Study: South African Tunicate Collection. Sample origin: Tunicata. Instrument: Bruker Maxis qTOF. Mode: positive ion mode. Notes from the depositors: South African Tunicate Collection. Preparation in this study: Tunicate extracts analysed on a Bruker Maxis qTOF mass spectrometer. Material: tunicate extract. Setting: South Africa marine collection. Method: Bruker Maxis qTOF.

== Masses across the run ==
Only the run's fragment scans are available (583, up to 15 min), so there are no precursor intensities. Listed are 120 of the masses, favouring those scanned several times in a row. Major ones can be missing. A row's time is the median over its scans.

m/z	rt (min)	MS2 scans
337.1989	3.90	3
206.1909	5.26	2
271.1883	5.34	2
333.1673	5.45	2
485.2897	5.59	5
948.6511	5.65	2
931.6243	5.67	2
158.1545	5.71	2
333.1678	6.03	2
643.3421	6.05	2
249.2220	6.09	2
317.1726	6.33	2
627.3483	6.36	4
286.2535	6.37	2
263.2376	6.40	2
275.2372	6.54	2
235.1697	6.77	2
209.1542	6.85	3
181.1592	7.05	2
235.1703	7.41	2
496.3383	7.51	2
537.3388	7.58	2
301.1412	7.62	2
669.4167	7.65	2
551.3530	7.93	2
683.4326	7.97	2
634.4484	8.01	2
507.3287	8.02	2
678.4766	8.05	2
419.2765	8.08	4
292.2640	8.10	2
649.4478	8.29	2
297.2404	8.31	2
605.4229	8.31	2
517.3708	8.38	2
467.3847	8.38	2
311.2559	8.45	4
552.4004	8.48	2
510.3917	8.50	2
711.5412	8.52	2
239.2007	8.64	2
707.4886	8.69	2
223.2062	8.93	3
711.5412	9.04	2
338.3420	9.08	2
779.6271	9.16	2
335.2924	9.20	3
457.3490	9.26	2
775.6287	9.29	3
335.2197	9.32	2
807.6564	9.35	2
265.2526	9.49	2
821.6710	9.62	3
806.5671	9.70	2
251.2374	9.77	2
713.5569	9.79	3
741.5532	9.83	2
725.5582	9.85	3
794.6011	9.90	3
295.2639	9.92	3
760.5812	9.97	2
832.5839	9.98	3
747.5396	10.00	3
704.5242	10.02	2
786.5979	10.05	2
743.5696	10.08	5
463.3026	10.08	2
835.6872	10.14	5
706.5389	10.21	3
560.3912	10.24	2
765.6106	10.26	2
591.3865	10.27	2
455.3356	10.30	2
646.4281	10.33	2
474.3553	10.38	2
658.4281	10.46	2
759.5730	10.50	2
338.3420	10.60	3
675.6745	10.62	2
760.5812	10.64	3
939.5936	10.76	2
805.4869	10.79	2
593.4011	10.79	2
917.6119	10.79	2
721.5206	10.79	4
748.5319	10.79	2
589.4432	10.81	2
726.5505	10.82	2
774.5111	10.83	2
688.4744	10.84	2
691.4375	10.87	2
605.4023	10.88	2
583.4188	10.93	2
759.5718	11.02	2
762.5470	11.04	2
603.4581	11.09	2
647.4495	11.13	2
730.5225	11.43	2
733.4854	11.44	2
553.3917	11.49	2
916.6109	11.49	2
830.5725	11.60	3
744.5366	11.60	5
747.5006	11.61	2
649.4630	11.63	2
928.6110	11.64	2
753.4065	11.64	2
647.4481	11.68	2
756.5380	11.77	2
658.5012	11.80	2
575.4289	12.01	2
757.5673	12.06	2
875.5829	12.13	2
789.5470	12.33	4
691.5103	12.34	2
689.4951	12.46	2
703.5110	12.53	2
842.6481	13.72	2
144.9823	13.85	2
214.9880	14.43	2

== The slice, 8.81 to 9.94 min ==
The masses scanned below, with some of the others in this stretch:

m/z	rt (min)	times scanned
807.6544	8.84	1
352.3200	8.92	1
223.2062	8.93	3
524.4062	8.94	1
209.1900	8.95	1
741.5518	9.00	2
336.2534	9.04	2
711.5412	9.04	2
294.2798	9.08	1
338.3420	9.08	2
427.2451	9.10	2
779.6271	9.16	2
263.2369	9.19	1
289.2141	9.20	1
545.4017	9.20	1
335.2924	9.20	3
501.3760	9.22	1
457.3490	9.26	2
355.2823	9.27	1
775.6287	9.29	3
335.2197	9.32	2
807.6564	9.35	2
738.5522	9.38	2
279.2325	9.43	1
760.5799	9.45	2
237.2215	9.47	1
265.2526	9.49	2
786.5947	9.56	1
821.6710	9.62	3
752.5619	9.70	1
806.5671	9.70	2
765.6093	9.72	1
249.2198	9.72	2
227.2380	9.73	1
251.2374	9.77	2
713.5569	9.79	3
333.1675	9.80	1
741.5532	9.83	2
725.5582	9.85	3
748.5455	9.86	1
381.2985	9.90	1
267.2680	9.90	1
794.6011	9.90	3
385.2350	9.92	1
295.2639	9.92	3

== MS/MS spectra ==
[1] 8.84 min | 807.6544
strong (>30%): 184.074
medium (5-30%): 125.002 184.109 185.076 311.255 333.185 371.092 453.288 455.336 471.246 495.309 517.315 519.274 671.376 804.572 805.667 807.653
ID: Peaks explained: 495.309 C24H48O8P+, 184.109 C6H19NO3P+, 184.074 C5H15NO4P+. Best ion formula, uncertain: C44H92N2O8P+. Estimated probability 0.68.

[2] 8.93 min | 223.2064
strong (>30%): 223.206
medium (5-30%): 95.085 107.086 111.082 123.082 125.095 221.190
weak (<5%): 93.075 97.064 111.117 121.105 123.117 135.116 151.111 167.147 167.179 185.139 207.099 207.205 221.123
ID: Fragments: 125.095 C8H13O+, 111.082 C7H11O+. Composition C15H27O+; not identified further. Possibly formed in the source. Estimated probability 0.96.

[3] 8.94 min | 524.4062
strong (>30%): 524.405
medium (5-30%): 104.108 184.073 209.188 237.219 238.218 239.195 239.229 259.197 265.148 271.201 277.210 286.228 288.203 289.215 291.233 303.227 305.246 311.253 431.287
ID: Fragment formulas: 238.218 C15H28NO+, 184.073 C5H15NO4P+, 104.108 C5H14NO+. Likely formula C27H58NO6P ([M+H]+, ion C27H59NO6P+).

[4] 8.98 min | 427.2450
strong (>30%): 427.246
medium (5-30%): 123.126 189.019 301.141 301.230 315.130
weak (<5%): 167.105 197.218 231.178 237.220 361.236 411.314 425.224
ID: Best ion formula, uncertain: C24H36NaO5+. This scan alone may not settle the call.

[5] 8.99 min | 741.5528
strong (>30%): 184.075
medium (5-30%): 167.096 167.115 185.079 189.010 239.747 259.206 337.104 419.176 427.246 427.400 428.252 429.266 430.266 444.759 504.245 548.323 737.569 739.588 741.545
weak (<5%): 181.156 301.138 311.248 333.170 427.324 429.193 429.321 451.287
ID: Assigned product ions: 259.206 C18H27O+, 184.075 C12H10NO+. A weak lead: SM 36:4;O3, C41H77N2O7P, [M+H]+. Estimated probability 0.57.

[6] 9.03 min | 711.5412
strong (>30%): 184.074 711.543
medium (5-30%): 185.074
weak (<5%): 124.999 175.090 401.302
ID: Likely the lipid SM 35:4;O2 (C40H75N2O6P, [M+H]+). Estimated probability 0.79.

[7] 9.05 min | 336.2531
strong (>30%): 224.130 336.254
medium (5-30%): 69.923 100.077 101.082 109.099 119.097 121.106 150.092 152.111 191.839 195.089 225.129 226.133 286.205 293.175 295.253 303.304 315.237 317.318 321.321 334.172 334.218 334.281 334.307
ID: Fragments: 224.130 C12H18NO3+, 150.092 C9H12NO+, 100.077 C5H10NO+. Composition C20H34NO3+; not identified further.

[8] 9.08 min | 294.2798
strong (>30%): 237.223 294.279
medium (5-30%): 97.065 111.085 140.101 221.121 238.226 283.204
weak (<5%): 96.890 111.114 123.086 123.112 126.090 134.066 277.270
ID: Fragments: 237.223 C16H29O+, 97.065 C6H9O+. Best ion formula, uncertain: C19H36NO+. Estimated probability 0.71.

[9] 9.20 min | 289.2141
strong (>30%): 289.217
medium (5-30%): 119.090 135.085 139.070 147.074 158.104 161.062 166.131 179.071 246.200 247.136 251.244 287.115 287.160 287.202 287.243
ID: Best ion formula, uncertain: C17H30NaO2+. Another ion of the same compound would help confirm this.

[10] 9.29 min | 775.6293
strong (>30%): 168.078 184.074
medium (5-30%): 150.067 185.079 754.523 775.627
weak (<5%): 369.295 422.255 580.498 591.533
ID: Assigned product ions: 184.074 C5H15NO4P+, 168.078 C5H15NO3P+. Likely formula C43H87N2O7P ([M+H]+, ion C43H88N2O7P+). Estimated probability 0.71.

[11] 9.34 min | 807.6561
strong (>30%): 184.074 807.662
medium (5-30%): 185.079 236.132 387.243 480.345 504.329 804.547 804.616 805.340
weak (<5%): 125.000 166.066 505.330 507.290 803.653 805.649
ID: Composition C44H92N2O8P+; not identified further. Estimated probability 0.95.

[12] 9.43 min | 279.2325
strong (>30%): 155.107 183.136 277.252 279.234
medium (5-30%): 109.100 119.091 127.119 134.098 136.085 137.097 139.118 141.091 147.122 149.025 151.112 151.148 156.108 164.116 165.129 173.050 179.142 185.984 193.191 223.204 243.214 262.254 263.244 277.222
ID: Peaks explained: 165.129 C11H17O+, 155.107 C9H15O2+, 151.148 C11H19+, 141.091 C8H13O2+, 137.097 C9H13O+, 109.100 C8H13+. Likely formula C18H30O2 ([M+H]+, ion C18H31O2+).

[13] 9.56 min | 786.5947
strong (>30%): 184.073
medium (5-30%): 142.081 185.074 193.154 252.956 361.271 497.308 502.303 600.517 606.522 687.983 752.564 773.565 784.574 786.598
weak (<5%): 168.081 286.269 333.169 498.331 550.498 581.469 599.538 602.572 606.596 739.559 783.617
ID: Best ion formula, uncertain: C44H85NO8P+. Estimated probability 0.52.

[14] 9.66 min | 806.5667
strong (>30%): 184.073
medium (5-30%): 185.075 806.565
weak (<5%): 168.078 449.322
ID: Fragment formulas: 449.322 C27H46O3P+, 184.073 C5H15NO4P+, 168.078 C5H15NO3P+. Likely the lipid PC 38:6 (C46H80NO8P, [M+H]+). Estimated probability 0.74.

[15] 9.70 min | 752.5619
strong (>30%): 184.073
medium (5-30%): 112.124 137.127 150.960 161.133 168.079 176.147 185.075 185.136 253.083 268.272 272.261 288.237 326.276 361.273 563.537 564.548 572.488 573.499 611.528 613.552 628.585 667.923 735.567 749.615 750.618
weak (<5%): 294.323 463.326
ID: Fragment formulas: 361.273 C23H37O3+, 184.073 C5H15NO4P+, 168.079 C5H15NO3P+. Best ion formula, uncertain: C43H79NO7P+. Estimated probability 0.57. Class: Glycerophospholipids.

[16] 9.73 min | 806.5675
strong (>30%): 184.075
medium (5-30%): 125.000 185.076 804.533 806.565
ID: phosphatidylcholine; PC 38:6; C46H80NO8P; [M+H]+.

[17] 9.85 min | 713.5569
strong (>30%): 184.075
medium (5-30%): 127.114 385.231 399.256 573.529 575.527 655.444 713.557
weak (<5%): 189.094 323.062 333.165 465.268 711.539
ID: Best ion formula, uncertain: C40H78N2O6P+. Estimated probability 0.88.

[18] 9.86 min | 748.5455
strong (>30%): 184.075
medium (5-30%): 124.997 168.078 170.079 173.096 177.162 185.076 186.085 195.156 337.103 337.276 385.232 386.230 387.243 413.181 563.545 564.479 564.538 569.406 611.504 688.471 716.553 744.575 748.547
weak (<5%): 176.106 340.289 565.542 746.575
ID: Assigned ions: 563.545 C37H71O3+, 184.075 C12H10NO+. Best ion formula, uncertain: C40H79NO9P+. Estimated probability 0.54.

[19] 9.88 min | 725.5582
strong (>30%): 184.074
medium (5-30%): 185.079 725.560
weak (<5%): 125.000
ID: Likely the lipid SM 36:4;O2 (C41H77N2O6P, [M+H]+). Estimated probability 0.86.

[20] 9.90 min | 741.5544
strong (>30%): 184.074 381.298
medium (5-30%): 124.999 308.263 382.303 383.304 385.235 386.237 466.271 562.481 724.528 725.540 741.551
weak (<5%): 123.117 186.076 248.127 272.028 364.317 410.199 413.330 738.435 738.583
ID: Assigned product ions: 724.528 C41H75NO7P+, 248.127 C14H18NO3+, 184.074 C5H15NO4P+, 123.117 C9H15+. Best ion formula, uncertain: C41H78N2O7P+.

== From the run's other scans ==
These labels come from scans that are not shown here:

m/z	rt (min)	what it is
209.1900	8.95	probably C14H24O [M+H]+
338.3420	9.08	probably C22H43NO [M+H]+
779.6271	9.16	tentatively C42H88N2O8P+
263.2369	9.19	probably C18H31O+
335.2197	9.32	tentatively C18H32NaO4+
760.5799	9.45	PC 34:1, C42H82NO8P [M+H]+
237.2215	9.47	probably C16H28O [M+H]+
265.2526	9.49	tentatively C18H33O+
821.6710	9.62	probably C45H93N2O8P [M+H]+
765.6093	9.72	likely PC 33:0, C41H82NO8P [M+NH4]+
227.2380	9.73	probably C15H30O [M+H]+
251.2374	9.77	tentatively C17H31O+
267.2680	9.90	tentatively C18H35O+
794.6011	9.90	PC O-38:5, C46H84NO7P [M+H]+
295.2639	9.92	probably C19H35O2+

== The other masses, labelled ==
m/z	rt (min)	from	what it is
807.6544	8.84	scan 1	tentatively C44H92N2O8P+
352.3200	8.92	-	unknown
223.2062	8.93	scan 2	C15H27O+
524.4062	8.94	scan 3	probably C27H58NO6P [M+H]+
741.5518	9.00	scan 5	tentatively SM 36:4;O3, C41H77N2O7P [M+H]+
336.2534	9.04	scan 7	probably C20H34NO3+
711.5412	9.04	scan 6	likely SM 35:4;O2, C40H75N2O6P [M+H]+
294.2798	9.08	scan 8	tentatively C19H36NO+
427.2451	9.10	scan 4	tentatively C24H36NaO5+
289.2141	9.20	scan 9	tentatively C17H30NaO2+
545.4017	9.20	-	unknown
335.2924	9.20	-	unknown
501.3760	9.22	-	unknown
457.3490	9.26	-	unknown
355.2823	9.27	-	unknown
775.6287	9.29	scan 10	probably C43H87N2O7P [M+H]+
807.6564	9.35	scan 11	C44H92N2O8P+
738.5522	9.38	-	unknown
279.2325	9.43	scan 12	probably C18H30O2 [M+H]+
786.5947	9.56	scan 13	tentatively C44H85NO8P+
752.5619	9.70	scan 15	tentatively C43H79NO7P+
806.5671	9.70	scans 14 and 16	likely PC 38:6, C46H80NO8P [M+H]+
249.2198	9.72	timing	probably [M+Na]+ of the molecule that gives 227.2380 (C15H30O)
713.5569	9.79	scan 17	tentatively C40H78N2O6P+
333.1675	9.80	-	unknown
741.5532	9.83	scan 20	tentatively C41H78N2O7P+
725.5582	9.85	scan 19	likely SM 36:4;O2, C41H77N2O6P [M+H]+
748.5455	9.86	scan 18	tentatively C40H79NO9P+
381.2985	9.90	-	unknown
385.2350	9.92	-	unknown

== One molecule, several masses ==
- At 9.73 min, 2 masses probably come from one molecule, C15H30O: 227.2380 [M+H]+ and 249.2198 [M+Na]+.